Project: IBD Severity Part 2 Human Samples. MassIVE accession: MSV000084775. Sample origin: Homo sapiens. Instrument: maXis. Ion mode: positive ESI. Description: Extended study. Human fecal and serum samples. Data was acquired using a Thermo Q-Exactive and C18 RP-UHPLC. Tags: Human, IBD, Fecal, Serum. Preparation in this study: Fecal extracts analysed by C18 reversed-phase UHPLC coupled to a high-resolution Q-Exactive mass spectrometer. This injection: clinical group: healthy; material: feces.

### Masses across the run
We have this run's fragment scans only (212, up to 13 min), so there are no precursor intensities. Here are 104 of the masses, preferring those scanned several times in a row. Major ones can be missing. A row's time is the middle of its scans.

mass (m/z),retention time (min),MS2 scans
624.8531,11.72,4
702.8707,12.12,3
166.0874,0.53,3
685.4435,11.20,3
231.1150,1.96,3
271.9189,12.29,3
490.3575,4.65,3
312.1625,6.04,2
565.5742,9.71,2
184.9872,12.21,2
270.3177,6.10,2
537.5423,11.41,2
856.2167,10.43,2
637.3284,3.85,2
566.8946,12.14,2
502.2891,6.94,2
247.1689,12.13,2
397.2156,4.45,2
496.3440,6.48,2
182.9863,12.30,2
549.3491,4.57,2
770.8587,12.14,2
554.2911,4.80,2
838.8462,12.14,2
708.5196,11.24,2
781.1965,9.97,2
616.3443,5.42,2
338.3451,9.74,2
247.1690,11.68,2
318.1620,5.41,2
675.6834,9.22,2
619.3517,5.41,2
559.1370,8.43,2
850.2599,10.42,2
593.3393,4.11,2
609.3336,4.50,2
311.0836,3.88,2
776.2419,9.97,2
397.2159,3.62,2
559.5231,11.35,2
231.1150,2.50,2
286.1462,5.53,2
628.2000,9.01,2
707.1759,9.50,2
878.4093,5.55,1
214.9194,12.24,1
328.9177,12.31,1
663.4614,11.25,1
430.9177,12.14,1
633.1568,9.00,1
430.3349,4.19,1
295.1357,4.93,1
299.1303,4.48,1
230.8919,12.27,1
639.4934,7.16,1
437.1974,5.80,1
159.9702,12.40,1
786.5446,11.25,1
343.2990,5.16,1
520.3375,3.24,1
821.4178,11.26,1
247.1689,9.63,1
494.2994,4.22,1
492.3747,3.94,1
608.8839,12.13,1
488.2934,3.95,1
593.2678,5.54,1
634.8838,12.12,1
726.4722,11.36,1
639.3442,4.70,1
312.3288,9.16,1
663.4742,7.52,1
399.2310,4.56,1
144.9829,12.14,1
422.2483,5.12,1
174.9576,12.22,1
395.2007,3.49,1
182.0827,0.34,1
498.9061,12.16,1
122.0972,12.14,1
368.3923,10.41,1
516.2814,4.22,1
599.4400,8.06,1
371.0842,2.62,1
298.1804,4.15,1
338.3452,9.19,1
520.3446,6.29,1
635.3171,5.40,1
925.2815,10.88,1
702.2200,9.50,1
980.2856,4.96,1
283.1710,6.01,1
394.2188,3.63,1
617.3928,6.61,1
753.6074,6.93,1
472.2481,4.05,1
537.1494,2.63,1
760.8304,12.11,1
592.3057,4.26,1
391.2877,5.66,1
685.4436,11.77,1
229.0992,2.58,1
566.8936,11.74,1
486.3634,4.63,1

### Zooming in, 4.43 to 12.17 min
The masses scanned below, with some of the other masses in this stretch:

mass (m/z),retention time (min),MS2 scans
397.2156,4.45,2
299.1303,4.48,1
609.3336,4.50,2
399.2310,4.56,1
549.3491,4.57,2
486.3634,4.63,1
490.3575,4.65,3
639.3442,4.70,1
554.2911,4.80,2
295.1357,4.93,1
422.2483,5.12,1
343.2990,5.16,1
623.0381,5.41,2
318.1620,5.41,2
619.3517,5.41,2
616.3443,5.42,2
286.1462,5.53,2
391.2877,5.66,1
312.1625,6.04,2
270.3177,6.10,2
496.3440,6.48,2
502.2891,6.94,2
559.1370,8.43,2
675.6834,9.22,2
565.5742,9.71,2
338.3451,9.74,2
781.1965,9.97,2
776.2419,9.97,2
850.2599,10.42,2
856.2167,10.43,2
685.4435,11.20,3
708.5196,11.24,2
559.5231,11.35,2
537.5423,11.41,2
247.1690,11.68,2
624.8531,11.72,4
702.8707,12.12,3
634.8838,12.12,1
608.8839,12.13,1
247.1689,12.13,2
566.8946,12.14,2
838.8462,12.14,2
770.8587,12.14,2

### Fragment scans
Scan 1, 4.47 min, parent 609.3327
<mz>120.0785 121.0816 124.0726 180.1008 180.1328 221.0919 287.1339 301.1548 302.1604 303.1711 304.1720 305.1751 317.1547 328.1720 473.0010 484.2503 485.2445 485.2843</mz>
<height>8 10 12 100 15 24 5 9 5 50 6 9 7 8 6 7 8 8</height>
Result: Likely formula C33H44N4O7 ([M+H]+, ion C33H45N4O7+). Confidence 0.82.
Peaks:
- 485.2445: C30H33N2O4+
- 484.2503: C31H34NO4+
- 328.1720: C16H26NO6+
- 287.1339: C11H19N4O5+
- 221.0919: C11H13N2O3+
- 180.1328: C6H18N3O3+
- 180.1008: C10H14NO2+
- 120.0785: C8H10N+

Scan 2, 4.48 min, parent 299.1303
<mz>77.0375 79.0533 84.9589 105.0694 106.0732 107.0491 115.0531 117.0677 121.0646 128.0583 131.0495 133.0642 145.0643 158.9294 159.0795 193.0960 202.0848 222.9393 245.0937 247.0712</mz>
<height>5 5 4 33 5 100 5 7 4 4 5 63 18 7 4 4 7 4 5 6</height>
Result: Likely formula C18H18O4 ([M+H]+, ion C18H19O4+). Confidence 0.72.
Peaks:
- 247.0712: C17H11O2+
- 245.0937: C18H13O+ (3 H2O lost)
- 159.0795: C11H11O+ (C7H8O3 lost)
- 145.0643: C10H9O+ (C8H10O3 lost)
- 133.0642: C9H9O+ (C9H10O3 lost)
- 131.0495: C9H7O+ (C9H12O3 lost)
- 117.0677: C9H9+ (C9H10O4 lost)
- 115.0531: C9H7+ (C9H12O4 lost)
- 107.0491: C7H7O+ (C11H12O3 lost)
- 105.0694: C8H9+ (C10H10O4 lost)
- 79.0533: C6H7+
- 77.0375: C6H5+

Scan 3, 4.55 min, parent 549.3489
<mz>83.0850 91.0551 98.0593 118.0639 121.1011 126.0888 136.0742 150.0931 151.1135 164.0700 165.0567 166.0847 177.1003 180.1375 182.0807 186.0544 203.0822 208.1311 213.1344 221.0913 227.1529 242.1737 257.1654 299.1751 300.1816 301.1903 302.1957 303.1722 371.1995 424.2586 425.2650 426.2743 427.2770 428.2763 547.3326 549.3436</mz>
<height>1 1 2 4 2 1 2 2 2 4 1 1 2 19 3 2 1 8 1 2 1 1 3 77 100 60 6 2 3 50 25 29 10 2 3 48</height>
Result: Likely formula C32H44N4O4 ([M+H]+, ion C32H45N4O4+). Confidence 0.83. Likely class: Tetrapyrroles and derivatives. This scan alone may not settle the call.
Peaks:
- 549.3436: C32H45N4O4+ (precursor)
- 208.1311: C12H18NO2+
- 180.1375: C11H18NO+
- 118.0639: C8H8N+

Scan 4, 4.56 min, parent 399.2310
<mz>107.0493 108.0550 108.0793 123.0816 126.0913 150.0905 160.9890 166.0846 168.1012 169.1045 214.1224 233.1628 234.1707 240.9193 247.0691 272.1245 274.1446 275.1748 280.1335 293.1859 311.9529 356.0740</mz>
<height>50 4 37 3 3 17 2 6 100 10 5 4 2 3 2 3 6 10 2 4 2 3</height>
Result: Likely formula C23H30N2O4 ([M+H]+, ion C23H31N2O4+). Confidence 0.83.
Peaks:
- 274.1446: C16H20NO3+ (C7H11NO lost)
- 233.1628: C14H21N2O+ (C9H10O3 lost)
- 214.1224: C14H16NO+ (C9H15NO3 lost)
- 168.1012: C9H14NO2+
- 166.0846: C9H12NO2+
- 150.0905: C9H12NO+
- 108.0793: C7H10N+
- 107.0493: C7H7O+

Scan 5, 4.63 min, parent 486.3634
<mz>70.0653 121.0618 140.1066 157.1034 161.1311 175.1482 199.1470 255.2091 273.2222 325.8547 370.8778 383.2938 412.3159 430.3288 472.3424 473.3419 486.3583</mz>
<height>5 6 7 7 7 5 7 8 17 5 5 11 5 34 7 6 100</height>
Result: Tentative composition C30H48NO4+. This scan alone may not settle the call. Confidence 0.77.
Peaks:
- 486.3583: C30H48NO4+ (precursor)
- 472.3424: C29H46NO4+ (CH2 lost)
- 430.3288: C27H44NO3+ (C3H4O lost)
- 412.3159: C27H42NO2+ (C3H6O2 lost)
- 383.2938: C26H39O2+ (C4H9NO2 lost)
- 273.2222: C19H29O+
- 255.2091: C19H27+
- 199.1470: C15H19+
- 175.1482: C13H19+
- 161.1311: C12H17+
- 140.1066: C8H14NO+
- 70.0653: C4H8N+
Possible structures for C30H47NO4 [M+H]+ (probability):
- 0.08 CC(=O)OC1CCC2(C)C(CCC3C2CCC2(C)C3CC3OC4(CCC(C)CN4C=O)C(C)C32)C1
- 0.03 CCC(=O)OC1CCC2(C)C(CCC3C2CCC2(C)C3CC3OC4(NCC(C)CC4=O)C(C)C32)C1 (in silico)
- 0.89 not listed

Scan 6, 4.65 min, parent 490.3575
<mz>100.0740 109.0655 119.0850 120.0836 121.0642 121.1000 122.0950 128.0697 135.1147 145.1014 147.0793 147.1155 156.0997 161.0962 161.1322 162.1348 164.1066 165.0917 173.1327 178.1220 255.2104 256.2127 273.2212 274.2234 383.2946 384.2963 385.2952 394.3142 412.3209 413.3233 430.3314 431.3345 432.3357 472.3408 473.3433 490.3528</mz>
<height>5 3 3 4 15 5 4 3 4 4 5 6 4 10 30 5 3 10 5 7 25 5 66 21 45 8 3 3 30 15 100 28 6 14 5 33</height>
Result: Tentative composition C29H48NO5+. This scan alone may not settle the call. Confidence 0.85.
Peaks:
- 490.3528: C29H48NO5+ (precursor)
- 472.3408: C29H46NO4+ (H2O lost)
- 430.3314: C27H44NO3+ (C2H4O2 lost)
- 413.3233: C24H45O5+ (C5H3N lost)
- 412.3209: C27H42NO2+ (C2H6O3 lost)
- 383.2946: C26H39O2+ (C3H9NO3 lost)
- 273.2212: C19H29O+
- 255.2104: C19H27+
- 178.1220: C11H16NO+
- 173.1327: C13H17+
- 165.0917: C10H13O2+
- 161.1322: C12H17+
- 161.0962: C11H13O+
- 147.1155: C11H15+
- 147.0793: C10H11O+
- 145.1014: C11H13+
- 121.1000: C9H13+
- 121.0642: C8H9O+
- 100.0740: C5H10NO+

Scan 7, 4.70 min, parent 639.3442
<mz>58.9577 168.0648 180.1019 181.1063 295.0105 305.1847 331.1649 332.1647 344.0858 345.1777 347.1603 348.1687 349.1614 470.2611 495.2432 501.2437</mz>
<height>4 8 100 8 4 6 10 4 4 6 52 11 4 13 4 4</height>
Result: Likely formula C34H46N4O8 ([M+H]+, ion C34H47N4O8+). Confidence 0.76.
Peaks:
- 348.1687: C21H22N3O2+
- 305.1847: C17H25N2O3+
- 180.1019: C10H14NO2+
- 168.0648: C8H10NO3+

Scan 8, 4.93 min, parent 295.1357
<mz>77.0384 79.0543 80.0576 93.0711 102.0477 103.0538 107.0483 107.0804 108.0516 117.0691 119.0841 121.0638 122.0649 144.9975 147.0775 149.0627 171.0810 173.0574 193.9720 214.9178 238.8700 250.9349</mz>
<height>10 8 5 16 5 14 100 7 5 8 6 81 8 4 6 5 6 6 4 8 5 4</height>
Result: Likely formula C19H18O3 ([M+H]+, ion C19H19O3+). Confidence 0.70.
Peaks:
- 173.0574: C11H9O2+ (C8H10O lost)
- 171.0810: C12H11O+ (C7H8O2 lost)
- 121.0638: C8H9O+ (C11H10O2 lost)
- 119.0841: C9H11+ (C10H8O3 lost)
- 117.0691: C9H9+ (C10H10O3 lost)
- 107.0483: C7H7O+ (C12H12O2 lost)
- 103.0538: C8H7+ (C11H12O3 lost)
- 93.0711: C7H9+
- 79.0543: C6H7+
- 77.0384: C6H5+

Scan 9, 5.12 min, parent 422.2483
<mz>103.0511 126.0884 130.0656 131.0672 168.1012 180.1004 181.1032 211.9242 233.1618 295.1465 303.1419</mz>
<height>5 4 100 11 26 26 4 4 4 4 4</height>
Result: Likely formula C25H31N3O3 ([M+H]+, ion C25H32N3O3+). Confidence 0.87.
Peaks:
- 295.1465: C23H19+
- 180.1004: C10H14NO2+
- 168.1012: C9H14NO2+
- 130.0656: C9H8N+
- 103.0511: C3H7N2O2+

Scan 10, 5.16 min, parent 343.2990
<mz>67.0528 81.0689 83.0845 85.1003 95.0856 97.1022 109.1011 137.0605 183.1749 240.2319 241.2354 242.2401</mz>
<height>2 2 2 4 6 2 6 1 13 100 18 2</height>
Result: Tentative composition C19H39N2O3+. This scan alone may not settle the call. Confidence 0.79.
Peaks:
- 240.2319: C15H30NO+ (C4H9NO2 lost)
- 183.1749: C12H23O+ (C7H16N2O2 lost)
- 109.1011: C8H13+
- 95.0856: C7H11+
- 85.1003: C6H13+

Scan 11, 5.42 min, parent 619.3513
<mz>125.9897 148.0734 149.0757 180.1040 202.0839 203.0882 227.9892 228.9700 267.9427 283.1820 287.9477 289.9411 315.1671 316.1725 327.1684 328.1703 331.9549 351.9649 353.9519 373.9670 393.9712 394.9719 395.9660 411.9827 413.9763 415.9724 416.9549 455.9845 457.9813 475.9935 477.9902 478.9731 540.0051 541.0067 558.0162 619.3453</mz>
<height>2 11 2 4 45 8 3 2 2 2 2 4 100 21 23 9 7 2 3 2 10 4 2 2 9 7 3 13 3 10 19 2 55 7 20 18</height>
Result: [M+Na]+ of C33H48N4O6, probably Stercobilinogen, CCC1C(=O)NC(Cc2[nH]c(Cc3[nH]c(CC4NC(=O)C(C)C4CC)c(C)c3CCC(=O)O)c(CCC(=O)O)c2C)C1C. This scan alone may not settle the call. Confidence 0.71.
Possible structures for C33H48N4O6 [M+Na]+ (probability):
- 0.71 Stercobilinogen, CCC1C(=O)NC(Cc2[nH]c(Cc3[nH]c(CC4NC(=O)C(C)C4CC)c(C)c3CCC(=O)O)c(CCC(=O)O)c2C)C1C
- 0.29 not listed

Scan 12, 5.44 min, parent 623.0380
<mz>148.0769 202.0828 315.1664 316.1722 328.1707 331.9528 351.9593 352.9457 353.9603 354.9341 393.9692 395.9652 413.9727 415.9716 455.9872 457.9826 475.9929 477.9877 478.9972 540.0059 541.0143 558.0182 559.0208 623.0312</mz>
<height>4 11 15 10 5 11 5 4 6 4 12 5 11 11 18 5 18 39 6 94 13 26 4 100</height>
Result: Likely inorganic or metal-containing ion. This scan alone may not settle the call. Confidence 0.77.

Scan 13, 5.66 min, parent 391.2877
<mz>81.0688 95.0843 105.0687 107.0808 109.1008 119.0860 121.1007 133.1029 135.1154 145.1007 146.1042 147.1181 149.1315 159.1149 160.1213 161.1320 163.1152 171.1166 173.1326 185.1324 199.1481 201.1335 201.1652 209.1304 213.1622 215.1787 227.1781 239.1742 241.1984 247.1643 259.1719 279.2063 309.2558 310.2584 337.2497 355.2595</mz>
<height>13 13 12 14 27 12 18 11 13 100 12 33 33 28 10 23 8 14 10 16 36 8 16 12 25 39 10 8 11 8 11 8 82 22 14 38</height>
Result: [M+H]+ of C24H38O4; best candidate, uncertain: 12-Ketolithocholic acid, CC(CCC(=O)O)C1CCC2C3CCC4CC(O)CCC4(C)C3CC(=O)C12C. Confidence 0.54.
Peaks:
- 355.2595: C24H35O2+ (2 H2O lost)
- 337.2497: C24H33O+ (3 H2O lost)
- 309.2558: C23H33+
- 279.2063: C21H27+
- 227.1781: C17H23+ (C7H16O4 lost)
- 215.1787: C16H23+ (C8H16O4 lost)
- 213.1622: C16H21+ (C8H18O4 lost)
- 209.1304: C16H17+
- 199.1481: C15H19+ (C9H20O4 lost)
- 185.1324: C14H17+
- 173.1326: C13H17+
- 171.1166: C13H15+
- 161.1320: C12H17+
- 159.1149: C12H15+
- 149.1315: C11H17+
- 145.1007: C11H13+
- 135.1154: C10H15+
- 121.1007: C9H13+
- 119.0860: C9H11+
- 109.1008: C8H13+
- 105.0687: C8H9+
- 95.0843: C7H11+
- 81.0688: C6H9+
Possible structures for C24H38O4 [M+H]+ (probability):
- 0.54 12-Ketolithocholic acid, CC(CCC(=O)O)C1CCC2C3CCC4CC(O)CCC4(C)C3CC(=O)C12C
- 0.05 CC(CC(O)C(=O)O)C1CCC2C3CCC4CCCCC4(C)C3CC(=O)C12C
- 0.04 7beta-Hydroxy-12-oxo-5beta-cholan-24-oic Acid, CC(CCC(=O)O)C1CCC2C3C(O)CC4CCCCC4(C)C3CC(=O)C12C
- 0.37 not listed

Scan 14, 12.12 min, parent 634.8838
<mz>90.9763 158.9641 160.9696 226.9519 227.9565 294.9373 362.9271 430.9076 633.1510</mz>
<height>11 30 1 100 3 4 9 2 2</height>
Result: Likely inorganic or metal-containing ion. Confidence 0.80.

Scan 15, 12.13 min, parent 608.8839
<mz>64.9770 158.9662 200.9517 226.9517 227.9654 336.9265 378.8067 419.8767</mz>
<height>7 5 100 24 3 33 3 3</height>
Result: Likely inorganic or metal-containing ion. Confidence 0.80.

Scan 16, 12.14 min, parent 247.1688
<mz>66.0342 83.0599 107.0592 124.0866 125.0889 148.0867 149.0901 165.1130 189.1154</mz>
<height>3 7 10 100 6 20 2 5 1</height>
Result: Tentative composition C12H19N6+. Confidence 0.74.
Peaks:
- 165.1130: C8H13N4+ (C4H6N2 lost)
- 148.0867: C8H10N3+ (C4H9N3 lost)
- 124.0866: C6H10N3+ (C6H9N3 lost)
- 107.0592: C6H7N2+ (C6H12N4 lost)
- 83.0599: C4H7N2+ (C8H12N4 lost)

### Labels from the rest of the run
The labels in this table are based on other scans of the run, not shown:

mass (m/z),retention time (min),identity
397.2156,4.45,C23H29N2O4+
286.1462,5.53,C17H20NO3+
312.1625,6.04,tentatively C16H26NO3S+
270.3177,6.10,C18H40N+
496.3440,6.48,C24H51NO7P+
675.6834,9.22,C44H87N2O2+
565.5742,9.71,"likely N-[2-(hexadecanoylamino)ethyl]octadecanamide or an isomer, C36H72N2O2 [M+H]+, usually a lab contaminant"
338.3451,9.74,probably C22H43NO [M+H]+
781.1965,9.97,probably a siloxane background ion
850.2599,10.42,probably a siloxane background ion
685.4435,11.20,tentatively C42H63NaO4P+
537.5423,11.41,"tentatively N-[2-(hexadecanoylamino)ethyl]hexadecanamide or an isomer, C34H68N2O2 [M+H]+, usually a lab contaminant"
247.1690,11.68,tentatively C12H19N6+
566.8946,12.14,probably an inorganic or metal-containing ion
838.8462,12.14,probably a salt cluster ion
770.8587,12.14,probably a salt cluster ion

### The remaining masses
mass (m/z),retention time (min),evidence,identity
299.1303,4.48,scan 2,probably C18H18O4 [M+H]+
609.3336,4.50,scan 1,probably C33H44N4O7 [M+H]+
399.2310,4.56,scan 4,probably C23H30N2O4 [M+H]+
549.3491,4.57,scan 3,probably C32H44N4O4 [M+H]+
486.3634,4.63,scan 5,tentatively C30H48NO4+
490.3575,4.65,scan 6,tentatively C29H48NO5+
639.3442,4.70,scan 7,probably C34H46N4O8 [M+H]+
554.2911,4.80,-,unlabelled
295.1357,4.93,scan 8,probably C19H18O3 [M+H]+
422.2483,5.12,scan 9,probably C25H31N3O3 [M+H]+
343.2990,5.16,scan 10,tentatively C19H39N2O3+
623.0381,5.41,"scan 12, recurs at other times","probably an inorganic or metal-containing ion (perhaps background, or a peak's tail)"
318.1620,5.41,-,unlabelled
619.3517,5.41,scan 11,"likely Stercobilinogen, C33H48N4O6 [M+Na]+"
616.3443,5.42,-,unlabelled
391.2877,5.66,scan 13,"tentatively 12-Ketolithocholic acid, C24H38O4 [M+H]+"
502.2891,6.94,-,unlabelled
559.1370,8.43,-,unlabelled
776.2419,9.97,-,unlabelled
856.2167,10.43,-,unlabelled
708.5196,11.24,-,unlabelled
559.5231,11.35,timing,"probably [M+Na]+ of the molecule that gives 537.5423 (tentatively N-[2-(hexadecanoylamino)ethyl]hexadecanamide or an isomer), usually a lab contaminant"
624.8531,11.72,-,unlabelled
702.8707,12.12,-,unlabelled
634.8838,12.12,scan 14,probably an inorganic or metal-containing ion
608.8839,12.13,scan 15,probably an inorganic or metal-containing ion
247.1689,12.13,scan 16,tentatively C12H19N6+

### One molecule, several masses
- At 11.41 min, 2 masses probably come from one molecule, tentatively N-[2-(hexadecanoylamino)ethyl]hexadecanamide or an isomer (C34H68N2O2), usually a lab contaminant: 537.5423 [M+H]+ and 559.5231 [M+Na]+.